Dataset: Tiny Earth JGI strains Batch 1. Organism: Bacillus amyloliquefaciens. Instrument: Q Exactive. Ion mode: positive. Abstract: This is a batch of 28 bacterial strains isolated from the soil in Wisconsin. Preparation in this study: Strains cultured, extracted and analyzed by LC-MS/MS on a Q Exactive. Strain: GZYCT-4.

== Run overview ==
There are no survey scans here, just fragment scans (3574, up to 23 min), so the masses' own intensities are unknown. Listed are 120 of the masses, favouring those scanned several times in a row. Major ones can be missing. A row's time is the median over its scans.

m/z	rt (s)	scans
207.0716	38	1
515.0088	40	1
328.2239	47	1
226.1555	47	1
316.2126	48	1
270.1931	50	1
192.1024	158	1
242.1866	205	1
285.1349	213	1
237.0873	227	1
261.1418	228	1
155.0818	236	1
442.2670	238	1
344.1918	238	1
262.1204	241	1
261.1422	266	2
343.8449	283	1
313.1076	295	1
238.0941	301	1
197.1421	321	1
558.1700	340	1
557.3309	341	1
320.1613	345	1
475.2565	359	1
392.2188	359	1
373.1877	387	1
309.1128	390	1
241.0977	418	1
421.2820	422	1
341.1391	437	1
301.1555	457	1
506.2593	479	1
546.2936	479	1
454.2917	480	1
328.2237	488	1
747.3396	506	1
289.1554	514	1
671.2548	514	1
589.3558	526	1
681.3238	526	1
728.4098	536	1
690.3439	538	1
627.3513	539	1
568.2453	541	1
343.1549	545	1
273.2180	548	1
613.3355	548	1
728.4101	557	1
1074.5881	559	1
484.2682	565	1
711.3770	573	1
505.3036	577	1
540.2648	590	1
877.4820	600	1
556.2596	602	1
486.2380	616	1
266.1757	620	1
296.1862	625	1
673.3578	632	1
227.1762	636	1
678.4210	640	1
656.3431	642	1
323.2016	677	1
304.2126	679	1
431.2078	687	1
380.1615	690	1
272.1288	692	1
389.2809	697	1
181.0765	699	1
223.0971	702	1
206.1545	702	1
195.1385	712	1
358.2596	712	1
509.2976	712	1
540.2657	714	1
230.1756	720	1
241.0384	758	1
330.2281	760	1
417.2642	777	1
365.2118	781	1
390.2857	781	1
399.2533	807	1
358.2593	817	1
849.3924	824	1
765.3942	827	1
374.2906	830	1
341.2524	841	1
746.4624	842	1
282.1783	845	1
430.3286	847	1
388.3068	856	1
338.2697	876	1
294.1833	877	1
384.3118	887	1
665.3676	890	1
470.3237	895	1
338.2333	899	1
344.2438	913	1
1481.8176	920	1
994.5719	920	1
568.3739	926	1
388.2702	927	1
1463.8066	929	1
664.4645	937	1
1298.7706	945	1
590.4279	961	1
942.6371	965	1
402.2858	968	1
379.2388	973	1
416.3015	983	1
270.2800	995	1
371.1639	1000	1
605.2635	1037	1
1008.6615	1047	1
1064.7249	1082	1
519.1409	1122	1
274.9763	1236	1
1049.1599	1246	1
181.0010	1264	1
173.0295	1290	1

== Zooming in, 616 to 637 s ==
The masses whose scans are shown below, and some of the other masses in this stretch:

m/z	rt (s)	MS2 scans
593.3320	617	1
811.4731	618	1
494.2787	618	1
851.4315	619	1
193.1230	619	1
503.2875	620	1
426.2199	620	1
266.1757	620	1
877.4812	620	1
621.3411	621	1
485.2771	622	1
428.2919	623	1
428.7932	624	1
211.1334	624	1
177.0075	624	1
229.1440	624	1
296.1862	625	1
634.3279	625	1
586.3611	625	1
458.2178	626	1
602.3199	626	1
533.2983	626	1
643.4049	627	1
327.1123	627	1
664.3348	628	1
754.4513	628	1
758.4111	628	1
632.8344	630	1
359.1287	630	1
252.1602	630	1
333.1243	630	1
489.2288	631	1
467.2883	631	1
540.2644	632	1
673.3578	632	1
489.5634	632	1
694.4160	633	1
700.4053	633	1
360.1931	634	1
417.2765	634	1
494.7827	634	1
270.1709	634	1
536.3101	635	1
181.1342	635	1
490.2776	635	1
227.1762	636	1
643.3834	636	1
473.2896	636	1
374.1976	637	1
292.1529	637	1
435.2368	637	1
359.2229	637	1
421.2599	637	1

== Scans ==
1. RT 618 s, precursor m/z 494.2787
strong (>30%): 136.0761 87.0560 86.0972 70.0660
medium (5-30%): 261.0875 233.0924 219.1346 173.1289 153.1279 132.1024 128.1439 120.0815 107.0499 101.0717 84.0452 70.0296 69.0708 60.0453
By mass alone: 173.1289 C8H17N2O2+, 153.1279 C10H17O+, 136.0761 C8H10NO+, 132.1024 C6H14NO2+, 128.1439 C8H18N+, 120.0815 C8H10N+, 107.0499 C7H7O+, 101.0717 C4H9N2O+, 87.0560 C3H7N2O+, 86.0972 C5H12N+, 84.0452 C4H6NO+. No confident formula. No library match.

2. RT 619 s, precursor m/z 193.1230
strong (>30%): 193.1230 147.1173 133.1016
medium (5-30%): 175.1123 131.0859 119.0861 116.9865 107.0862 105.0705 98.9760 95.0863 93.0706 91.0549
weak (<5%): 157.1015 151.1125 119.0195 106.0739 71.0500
Composition C12H17O2+; not identified further. Estimated probability 1.00.
Annotated peaks:
71.0500 = C4H7O+ (loss of C8H10O)
91.0549 = C7H7+ (loss of C5H10O2)
93.0706 = C7H9+ (loss of C5H8O2)
95.0863 = C7H11+ (loss of C5H6O2)
105.0705 = C8H9+ (loss of C4H8O2)
107.0862 = C8H11+ (loss of C4H6O2)
119.0861 = C9H11+ (loss of C3H6O2)
131.0859 = C10H11+ (loss of C2H6O2)
133.1016 = C10H13+ (loss of C2H4O2)
147.1173 = C11H15+ (loss of CH2O2)
175.1123 = C12H15O+ (loss of H2O)
193.1230 = C12H17O2+ (precursor)

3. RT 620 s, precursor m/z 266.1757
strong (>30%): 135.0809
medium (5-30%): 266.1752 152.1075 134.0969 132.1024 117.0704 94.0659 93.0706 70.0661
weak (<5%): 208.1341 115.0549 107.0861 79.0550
Composition C15H24NO3+; not identified further. Estimated probability 1.00.
Annotated peaks:
70.0661 = C4H8N+ (loss of C11H16O3)
93.0706 = C7H9+ (loss of C8H15NO3)
94.0659 = C6H8N+ (loss of C9H16O3)
107.0861 = C8H11+ (loss of C7H13NO3)
117.0704 = C9H9+ (loss of C6H15NO3)
132.1024 = C6H14NO2+ (loss of C9H10O)
134.0969 = C9H12N+ (loss of C6H12O3)
135.0809 = C9H11O+ (loss of C6H13NO2)
152.1075 = C9H14NO+ (loss of C6H10O2)
208.1341 = C12H18NO2+ (loss of C3H6O)
266.1752 = C15H24NO3+ (precursor)

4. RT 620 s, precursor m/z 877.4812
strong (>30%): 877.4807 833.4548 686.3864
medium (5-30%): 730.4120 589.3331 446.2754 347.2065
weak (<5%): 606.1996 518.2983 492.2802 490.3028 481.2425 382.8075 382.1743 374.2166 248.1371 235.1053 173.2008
Likely formula C43H66N8O10 ([M+Na]+, ion C43H66N8NaO10+). Estimated probability 0.93.
Annotated peaks:
686.3864 = C32H53N7NaO8+ (loss of C11H13NO2)
730.4120 = C34H57N7NaO9+ (loss of C9H9NO)
833.4548 = C41H62N8NaO9+ (loss of C2H4O)
877.4807 = C43H66N8NaO10+ (precursor)
Chance of each structure for C43H66N8O10 [M+Na]+:
CC(C)C(NC(=O)C(NC(=O)C1CCCN1C(=O)C(N)C(C)O)C(C)C)C(=O)NC(C(=O)N1CCCC1C(=O)N1CCCC1C(=O)NC(Cc1ccccc1)C(=O)O)C(C)C (48%)
other (52%)

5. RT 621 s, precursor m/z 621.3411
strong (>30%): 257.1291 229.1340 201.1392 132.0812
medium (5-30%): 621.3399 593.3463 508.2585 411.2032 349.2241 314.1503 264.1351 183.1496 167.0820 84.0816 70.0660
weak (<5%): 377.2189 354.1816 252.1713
Likely formula C33H44N6O6 ([M+H]+, ion C33H45N6O6+). Estimated probability 0.98. Class: Carboxylic acids and derivatives.
Annotated peaks:
70.0660 = C4H8N+
84.0816 = C5H10N+
132.0812 = C9H10N+
167.0820 = C8H11N2O2+
183.1496 = C10H19N2O+
201.1392 = C13H17N2+
229.1340 = C14H17N2O+
257.1291 = C15H17N2O2+
264.1351 = C13H18N3O3+
314.1503 = C17H20N3O3+
349.2241 = C18H29N4O3+
411.2032 = C22H27N4O4+
508.2585 = C27H34N5O5+ (loss of C6H11NO)
593.3463 = C32H45N6O5+ (loss of CO)
621.3399 = C33H45N6O6+ (precursor)

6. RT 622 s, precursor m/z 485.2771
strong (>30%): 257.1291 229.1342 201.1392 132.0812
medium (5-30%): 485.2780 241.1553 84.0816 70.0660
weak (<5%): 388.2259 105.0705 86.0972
Likely formula C26H36N4O5 ([M+H]+, ion C26H37N4O5+). Estimated probability 0.93. Class: Carboxylic acids and derivatives.
Annotated peaks:
70.0660 = C4H8N+
84.0816 = C5H10N+
86.0972 = C5H12N+
132.0812 = C9H10N+
201.1392 = C13H17N2+
229.1342 = C14H17N2O+
241.1553 = C12H21N2O3+
257.1291 = C15H17N2O2+
485.2780 = C26H37N4O5+ (precursor)

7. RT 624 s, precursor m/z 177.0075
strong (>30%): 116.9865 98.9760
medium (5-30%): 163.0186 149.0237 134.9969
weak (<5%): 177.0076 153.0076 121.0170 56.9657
Likely calcium adduct ion: CaC4H9O5+. Estimated probability 0.91.

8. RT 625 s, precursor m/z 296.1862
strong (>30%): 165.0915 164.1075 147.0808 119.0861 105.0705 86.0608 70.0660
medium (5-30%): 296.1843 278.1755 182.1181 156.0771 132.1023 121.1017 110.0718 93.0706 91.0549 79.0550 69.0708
Composition C16H26NO4+; not identified further. Estimated probability 0.99.
Annotated peaks:
69.0708 = C5H9+
70.0660 = C4H8N+
79.0550 = C6H7+
86.0608 = C4H8NO+
91.0549 = C7H7+
93.0706 = C7H9+
105.0705 = C8H9+ (loss of C8H17NO4)
119.0861 = C9H11+ (loss of C7H15NO4)
121.1017 = C9H13+ (loss of C7H13NO4)
132.1023 = C6H14NO2+ (loss of C10H12O2)
147.0808 = C10H11O+ (loss of C6H15NO3)
164.1075 = C10H14NO+ (loss of C6H12O3)
165.0915 = C10H13O2+ (loss of C6H13NO2)
182.1181 = C10H16NO2+ (loss of C6H10O2)
278.1755 = C16H24NO3+ (loss of H2O)
296.1843 = C16H26NO4+ (precursor)

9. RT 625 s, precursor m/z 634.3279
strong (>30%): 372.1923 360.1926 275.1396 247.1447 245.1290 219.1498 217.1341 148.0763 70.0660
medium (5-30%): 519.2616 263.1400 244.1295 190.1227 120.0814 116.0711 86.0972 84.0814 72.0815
By mass alone: 120.0814 C8H10N+, 116.0711 C5H10NO2+, 86.0972 C5H12N+, 84.0814 C5H10N+, 72.0815 C4H10N+. No confident formula. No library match.

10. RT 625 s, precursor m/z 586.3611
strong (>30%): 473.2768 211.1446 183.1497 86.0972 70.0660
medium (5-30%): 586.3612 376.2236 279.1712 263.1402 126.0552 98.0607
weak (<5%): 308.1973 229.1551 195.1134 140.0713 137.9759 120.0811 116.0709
Tentatively CC(C)CC(N)C(=O)NC(CC(C)C)C(=O)N1CCCC1C(=O)N1CCCC1C(=O)NC(Cc1ccccc1)C(=O)O or a related isomer (C31H47N5O6, [M+H]+). Estimated probability 0.52. Class: Polypeptides.
Annotated peaks:
70.0660 = C4H8N+
86.0972 = C5H12N+
98.0607 = C5H8NO+
120.0811 = C8H10N+
126.0552 = C6H8NO2+
183.1497 = C10H19N2O+
211.1446 = C11H19N2O2+
229.1551 = C11H21N2O3+
263.1402 = C14H19N2O3+
279.1712 = C15H23N2O3+
376.2236 = C20H30N3O4+
473.2768 = C25H37N4O5+ (loss of C6H11NO)
586.3612 = C31H48N5O6+ (precursor)

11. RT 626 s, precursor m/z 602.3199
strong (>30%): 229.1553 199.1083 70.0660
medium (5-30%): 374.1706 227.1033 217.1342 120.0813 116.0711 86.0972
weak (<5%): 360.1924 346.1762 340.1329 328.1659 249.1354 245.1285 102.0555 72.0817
By mass alone: 120.0813 C8H10N+, 116.0711 C5H10NO2+, 86.0972 C5H12N+. No confident formula. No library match.

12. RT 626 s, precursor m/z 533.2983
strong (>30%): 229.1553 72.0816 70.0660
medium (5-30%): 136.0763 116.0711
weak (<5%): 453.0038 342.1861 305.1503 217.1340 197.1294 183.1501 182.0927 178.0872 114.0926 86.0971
Likely formula C27H40N4O7 ([M+H]+, ion C27H41N4O7+). Estimated probability 0.96. Class: Carboxylic acids and derivatives.
Annotated peaks:
70.0660 = C4H8N+
72.0816 = C4H10N+
86.0971 = C5H12N+
116.0711 = C5H10NO2+
136.0763 = C8H10NO+
229.1553 = C11H21N2O3+

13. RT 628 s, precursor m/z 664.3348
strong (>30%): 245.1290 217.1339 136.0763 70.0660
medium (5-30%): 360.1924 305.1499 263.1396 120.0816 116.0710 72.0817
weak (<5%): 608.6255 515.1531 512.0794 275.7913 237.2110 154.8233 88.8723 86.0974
Likely formula C35H45N5O8 ([M+H]+, ion C35H46N5O8+). Estimated probability 0.98.
Annotated peaks:
70.0660 = C4H8N+
72.0817 = C4H10N+
86.0974 = C5H12N+
116.0710 = C5H10NO2+
120.0816 = C8H10N+
136.0763 = C8H10NO+
217.1339 = C13H17N2O+
245.1290 = C14H17N2O2+
263.1396 = C14H19N2O3+
305.1499 = C16H21N2O4+
360.1924 = C19H26N3O4+
Chance of each structure for C35H45N5O8 [M+H]+:
CC(=O)NC(C(=O)NC(Cc1ccc(O)cc1)C(=O)N1CCCC1C(=O)NC(Cc1ccccc1)C(=O)N1CCCC1C(=O)O)C(C)C (in silico) (13%)
other (87%)

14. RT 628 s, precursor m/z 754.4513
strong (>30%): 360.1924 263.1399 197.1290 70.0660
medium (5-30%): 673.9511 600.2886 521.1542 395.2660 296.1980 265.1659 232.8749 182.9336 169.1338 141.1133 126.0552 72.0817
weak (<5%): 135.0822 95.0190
Likely formula C39H59N7O8 ([M+H]+, ion C39H60N7O8+). Estimated probability 0.97. Class: Polypeptides.
Annotated peaks:
70.0660 = C4H8N+
72.0817 = C4H10N+
126.0552 = C6H8NO2+
141.1133 = C6H13N4+
169.1338 = C9H17N2O+
197.1290 = C10H17N2O2+
263.1399 = C14H19N2O3+
265.1659 = C12H25O6+
296.1980 = C15H26N3O3+
360.1924 = C19H26N3O4+
Chance of each structure for C39H59N7O8 [M+H]+:
CC(C)C(NC(=O)C1CCCN1)C(=O)NC(C(=O)NC(C(=O)N1CCCC1C(=O)N1CCCC1C(=O)NC(Cc1ccccc1)C(=O)O)C(C)C)C(C)C (in silico) (8%)
CC(C)C(N)C(=O)N1CCCC1C(=O)NC(C(=O)NC(C(=O)N1CCCC1C(=O)N1CCCC1C(=O)NC(Cc1ccccc1)C(=O)O)C(C)C)C(C)C (in silico) (4%)
other (88%)

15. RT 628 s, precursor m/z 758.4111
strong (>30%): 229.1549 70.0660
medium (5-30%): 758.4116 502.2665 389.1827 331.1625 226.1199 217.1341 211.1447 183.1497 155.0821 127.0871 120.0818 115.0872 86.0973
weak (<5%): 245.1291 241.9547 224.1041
Likely formula C37H55N7O10 ([M+H]+, ion C37H56N7O10+). A better scan would help confirm this. Estimated probability 0.72.
Annotated peaks:
70.0660 = C4H8N+
86.0973 = C5H12N+
115.0872 = C5H11N2O+
120.0818 = C8H10N+
127.0871 = C6H11N2O+
155.0821 = C7H11N2O2+
183.1497 = C10H19N2O+
211.1447 = C11H19N2O2+
217.1341 = C13H17N2O+
224.1041 = C10H14N3O3+
226.1199 = C10H16N3O3+
229.1549 = C11H21N2O3+
245.1291 = C14H17N2O2+
331.1625 = C13H23N4O6+
758.4116 = C37H56N7O10+ (precursor)

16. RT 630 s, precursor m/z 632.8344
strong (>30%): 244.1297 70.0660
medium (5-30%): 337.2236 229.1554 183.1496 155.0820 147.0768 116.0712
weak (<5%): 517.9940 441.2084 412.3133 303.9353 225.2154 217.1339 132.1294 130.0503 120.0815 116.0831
By mass alone: 155.0820 C7H11N2O2+, 147.0768 C5H11N2O3+, 116.0712 C5H10NO2+. No confident formula. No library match.

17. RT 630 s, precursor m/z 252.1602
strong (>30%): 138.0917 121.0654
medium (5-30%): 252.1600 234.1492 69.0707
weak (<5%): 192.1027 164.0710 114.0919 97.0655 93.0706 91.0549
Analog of 3-hydroxypentanoyl tyramine (CCC(O)CC(=O)NCCc1ccc(O)cc1); mass difference +14.0157, +CH2. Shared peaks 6, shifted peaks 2. That gives C14H21NO3 ([M+H]+). Reads as one more CH2 (methylated form or homolog).
Annotated peaks:
69.0707 = C5H9+ (loss of C9H13NO3)
91.0549 = C7H7+ (loss of C7H15NO3)
93.0706 = C7H9+ (loss of C7H13NO3)
97.0655 = C6H9O+ (loss of C8H13NO2)
114.0919 = C6H12NO+ (loss of C8H10O2)
121.0654 = C8H9O+ (loss of C6H13NO2)
138.0917 = C8H12NO+ (loss of C6H10O2)
164.0710 = C9H10NO2+ (loss of C5H12O)
234.1492 = C14H20NO2+ (loss of H2O)
252.1600 = C14H22NO3+ (precursor)

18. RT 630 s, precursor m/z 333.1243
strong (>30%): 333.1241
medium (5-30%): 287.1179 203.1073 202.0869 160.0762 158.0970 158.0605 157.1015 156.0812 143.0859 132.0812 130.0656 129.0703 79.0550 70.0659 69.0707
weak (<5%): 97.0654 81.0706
Likely formula C20H16N2O3 ([M+H]+, ion C20H17N2O3+). Estimated probability 0.81.
Annotated peaks:
69.0707 = C5H9+
70.0659 = C4H8N+
79.0550 = C6H7+
81.0706 = C6H9+
97.0654 = C6H9O+
129.0703 = C10H9+
130.0656 = C9H8N+
132.0812 = C9H10N+
143.0859 = C11H11+ (loss of C9H6N2O3)
156.0812 = C11H10N+ (loss of C9H7NO3)
157.1015 = C12H13+ (loss of C8H4N2O3)
158.0605 = C10H8NO+ (loss of C10H9NO2)
158.0970 = C11H12N+ (loss of C9H5NO3)
160.0762 = C10H10NO+ (loss of C10H7NO2)
202.0869 = C12H12NO2+ (loss of C8H5NO)
333.1241 = C20H17N2O3+ (precursor)

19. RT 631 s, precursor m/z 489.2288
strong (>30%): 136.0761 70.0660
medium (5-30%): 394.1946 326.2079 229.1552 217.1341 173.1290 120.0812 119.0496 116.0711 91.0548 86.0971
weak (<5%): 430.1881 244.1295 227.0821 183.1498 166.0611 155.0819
By mass alone: 173.1290 C8H17N2O2+, 136.0761 C8H10NO+, 120.0812 C8H10N+, 116.0711 C5H10NO2+, 91.0548 C7H7+, 86.0971 C5H12N+. No confident formula. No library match.

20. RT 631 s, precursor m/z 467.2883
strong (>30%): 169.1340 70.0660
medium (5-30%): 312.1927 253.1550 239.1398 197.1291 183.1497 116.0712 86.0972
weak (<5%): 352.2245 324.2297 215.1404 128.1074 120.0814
Likely formula C23H38N4O6 ([M+H]+, ion C23H39N4O6+). Estimated probability 0.98. Class: Polypeptides.
Annotated peaks:
70.0660 = C4H8N+
86.0972 = C5H12N+
116.0712 = C5H10NO2+
169.1340 = C9H17N2O+
183.1497 = C10H19N2O+
197.1291 = C10H17N2O2+
239.1398 = C12H19N2O3+
253.1550 = C13H21N2O3+
312.1927 = C15H26N3O4+ (loss of C8H13NO2)

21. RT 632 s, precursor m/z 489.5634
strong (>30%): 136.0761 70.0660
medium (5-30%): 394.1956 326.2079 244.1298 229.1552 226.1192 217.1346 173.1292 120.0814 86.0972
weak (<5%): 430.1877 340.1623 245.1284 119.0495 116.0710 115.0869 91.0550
By mass alone: 173.1292 C8H17N2O2+, 136.0761 C8H10NO+, 120.0814 C8H10N+, 86.0972 C5H12N+. No confident formula. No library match.

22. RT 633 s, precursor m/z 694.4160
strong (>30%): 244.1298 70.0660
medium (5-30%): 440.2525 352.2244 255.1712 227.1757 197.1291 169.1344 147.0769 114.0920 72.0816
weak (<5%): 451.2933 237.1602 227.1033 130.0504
Best ion formula, uncertain: C33H56N7O9+. Estimated probability 0.61.
Annotated peaks:
70.0660 = C4H8N+
72.0816 = C4H10N+
114.0920 = C6H12NO+
147.0769 = C5H11N2O3+
169.1344 = C9H17N2O+
197.1291 = C10H17N2O2+
227.1757 = C12H23N2O2+
244.1298 = C10H18N3O4+
255.1712 = C13H23N2O3+
352.2244 = C18H30N3O4+
440.2525 = C20H34N5O6+

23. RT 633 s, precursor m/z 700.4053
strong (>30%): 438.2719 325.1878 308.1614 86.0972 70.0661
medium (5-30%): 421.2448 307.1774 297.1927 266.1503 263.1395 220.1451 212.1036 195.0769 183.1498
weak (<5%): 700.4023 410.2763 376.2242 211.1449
Likely formula C35H53N7O8 ([M+H]+, ion C35H54N7O8+). Estimated probability 0.95.
Annotated peaks:
70.0661 = C4H8N+
86.0972 = C5H12N+
183.1498 = C10H19N2O+
195.0769 = C9H11N2O3+
211.1449 = C11H19N2O2+
212.1036 = C9H14N3O3+
220.1451 = C12H18N3O+
263.1395 = C14H19N2O3+
266.1503 = C13H20N3O3+
307.1774 = C15H23N4O3+
308.1614 = C15H22N3O4+
376.2242 = C20H30N3O4+
410.2763 = C19H40NO8+
438.2719 = C21H36N5O5+
700.4023 = C35H54N7O8+ (precursor)

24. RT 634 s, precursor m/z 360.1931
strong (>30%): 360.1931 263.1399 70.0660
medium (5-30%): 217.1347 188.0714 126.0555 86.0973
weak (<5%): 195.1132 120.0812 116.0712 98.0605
Tentatively Pro-Pro-Phe, O=C(O)C(Cc1ccccc1)NC(=O)C1CCCN1C(=O)C1CCCN1 or a related isomer (C19H25N3O4, [M+H]+). Estimated probability 0.52. Class: Polypeptides.
Annotated peaks:
70.0660 = C4H8N+
86.0973 = C5H12N+
98.0605 = C5H8NO+
116.0712 = C5H10NO2+
126.0555 = C6H8NO2+
188.0714 = C11H10NO2+ (loss of C8H16N2O2)
217.1347 = C13H17N2O+ (loss of C6H9NO3)
263.1399 = C14H19N2O3+ (loss of C5H7NO)
360.1931 = C19H26N3O4+ (precursor)
Chance of each structure for C19H25N3O4 [M+H]+:
Pro-Pro-Phe, O=C(O)C(Cc1ccccc1)NC(=O)C1CCCN1C(=O)C1CCCN1 (42%)
other (58%)

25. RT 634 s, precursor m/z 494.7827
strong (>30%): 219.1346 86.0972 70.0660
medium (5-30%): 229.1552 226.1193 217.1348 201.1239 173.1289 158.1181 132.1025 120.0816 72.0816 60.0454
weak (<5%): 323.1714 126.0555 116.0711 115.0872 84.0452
By mass alone: 173.1289 C8H17N2O2+, 158.1181 C8H16NO2+, 132.1025 C6H14NO2+, 120.0816 C8H10N+, 86.0972 C5H12N+. No confident formula. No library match.

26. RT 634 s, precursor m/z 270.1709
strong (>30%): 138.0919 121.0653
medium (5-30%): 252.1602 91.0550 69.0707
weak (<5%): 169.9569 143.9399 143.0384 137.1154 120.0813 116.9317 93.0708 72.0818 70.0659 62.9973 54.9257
Likely formula C14H23NO4 ([M+H]+, ion C14H24NO4+). Estimated probability 0.77.
Annotated peaks:
69.0707 = C5H9+
70.0659 = C4H8N+
72.0818 = C4H10N+ (loss of C10H14O4)
91.0550 = C7H7+ (loss of C7H17NO4)
93.0708 = C7H9+ (loss of C7H15NO4)
120.0813 = C8H10N+ (loss of C6H14O4)
121.0653 = C8H9O+ (loss of C6H15NO3)
138.0919 = C8H12NO+ (loss of C6H12O3)
252.1602 = C14H22NO3+ (loss of H2O)

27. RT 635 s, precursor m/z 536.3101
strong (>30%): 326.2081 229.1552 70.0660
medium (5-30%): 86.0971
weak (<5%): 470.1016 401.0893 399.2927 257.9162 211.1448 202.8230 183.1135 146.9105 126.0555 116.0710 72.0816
Likely formula C26H41N5O7 ([M+H]+, ion C26H42N5O7+). Estimated probability 0.99.
Annotated peaks:
70.0660 = C4H8N+
86.0971 = C5H12N+
229.1552 = C11H21N2O3+
326.2081 = C16H28N3O4+
Chance of each structure for C26H41N5O7 [M+H]+:
CC(C)CC(NC(=O)C1CCCN1C(=O)C1CCCN1C(=O)C(NC(=O)C1CCC(=O)N1)C(C)C)C(=O)O (in silico) (8%)
CCC(C)C(NC(=O)C1CCCN1C(=O)C1CCCN1C(=O)C(NC(=O)C1CCC(=O)N1)C(C)C)C(=O)O (in silico) (5%)
other (87%)

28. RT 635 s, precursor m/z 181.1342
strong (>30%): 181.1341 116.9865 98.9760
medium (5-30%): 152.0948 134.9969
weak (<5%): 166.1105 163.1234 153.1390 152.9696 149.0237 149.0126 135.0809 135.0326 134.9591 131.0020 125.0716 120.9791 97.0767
By mass alone: 163.1234 C10H15N2+, 153.1390 C9H17N2+, 135.0809 C9H11O+, 97.0767 C5H9N2+. No confident formula. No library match.

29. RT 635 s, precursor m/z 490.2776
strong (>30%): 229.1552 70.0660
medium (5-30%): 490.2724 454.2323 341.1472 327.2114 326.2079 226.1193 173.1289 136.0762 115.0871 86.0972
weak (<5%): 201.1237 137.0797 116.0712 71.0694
By mass alone: 173.1289 C8H17N2O2+, 136.0762 C8H10NO+, 115.0871 C5H11N2O+, 86.0972 C5H12N+. No confident formula. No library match.

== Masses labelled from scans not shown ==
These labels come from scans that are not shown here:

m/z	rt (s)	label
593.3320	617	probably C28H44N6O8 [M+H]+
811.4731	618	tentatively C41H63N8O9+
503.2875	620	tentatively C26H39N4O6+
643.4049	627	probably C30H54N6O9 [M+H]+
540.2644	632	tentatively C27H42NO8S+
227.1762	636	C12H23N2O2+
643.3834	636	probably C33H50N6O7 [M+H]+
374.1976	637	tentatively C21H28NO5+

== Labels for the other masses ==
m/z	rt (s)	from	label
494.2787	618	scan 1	unlabelled
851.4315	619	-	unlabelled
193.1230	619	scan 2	C12H17O2+
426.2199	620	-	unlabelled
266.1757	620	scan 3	C15H24NO3+
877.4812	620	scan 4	probably C43H66N8O10 [M+Na]+
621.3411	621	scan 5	probably C33H44N6O6 [M+H]+
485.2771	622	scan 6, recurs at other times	probably C26H36N4O5 [M+H]+ (perhaps background, or a peak's tail)
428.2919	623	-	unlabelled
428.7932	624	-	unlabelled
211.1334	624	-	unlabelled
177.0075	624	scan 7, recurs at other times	probably a calcium adduct ion (perhaps background, or a peak's tail)
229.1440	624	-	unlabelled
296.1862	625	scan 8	C16H26NO4+
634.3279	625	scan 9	unlabelled
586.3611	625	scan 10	tentatively CC(C)CC(N)C(=O)NC(CC(C)C)C(=O)N1CCCC1C(=O)N1CCCC1C(=O)NC(Cc1ccccc1)C(=O)O or an isomer, C31H47N5O6 [M+H]+
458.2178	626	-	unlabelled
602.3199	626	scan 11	unlabelled
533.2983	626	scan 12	probably C27H40N4O7 [M+H]+
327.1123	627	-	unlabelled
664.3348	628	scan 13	probably C35H45N5O8 [M+H]+
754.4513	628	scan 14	probably C39H59N7O8 [M+H]+
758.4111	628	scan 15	probably C37H55N7O10 [M+H]+
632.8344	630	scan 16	unlabelled
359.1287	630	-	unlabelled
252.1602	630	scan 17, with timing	probably [M+H-H2O]+ of the molecule that gives 270.1709 (C14H23NO4)
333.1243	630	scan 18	probably C20H16N2O3 [M+H]+
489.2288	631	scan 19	unlabelled
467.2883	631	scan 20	probably C23H38N4O6 [M+H]+
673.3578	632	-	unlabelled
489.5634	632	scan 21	unlabelled
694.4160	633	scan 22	tentatively C33H56N7O9+
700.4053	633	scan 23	probably C35H53N7O8 [M+H]+
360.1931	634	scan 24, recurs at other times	tentatively Pro-Pro-Phe or an isomer, C19H25N3O4 [M+H]+ (perhaps background, or a peak's tail)
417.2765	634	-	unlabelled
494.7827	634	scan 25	unlabelled
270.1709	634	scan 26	probably C14H23NO4 [M+H]+
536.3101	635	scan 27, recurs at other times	probably C26H41N5O7 [M+H]+ (perhaps background, or a peak's tail)
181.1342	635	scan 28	unlabelled
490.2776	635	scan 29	unlabelled
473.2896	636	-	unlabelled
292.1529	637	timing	probably [M+Na]+ of the molecule that gives 270.1709 (C14H23NO4)
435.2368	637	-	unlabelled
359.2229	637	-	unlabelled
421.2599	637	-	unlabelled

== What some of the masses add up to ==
- At 634 s, 3 masses probably come from one molecule, C14H23NO4: 270.1709 [M+H]+, 292.1529 [M+Na]+ and 252.1602 [M+H-H2O]+.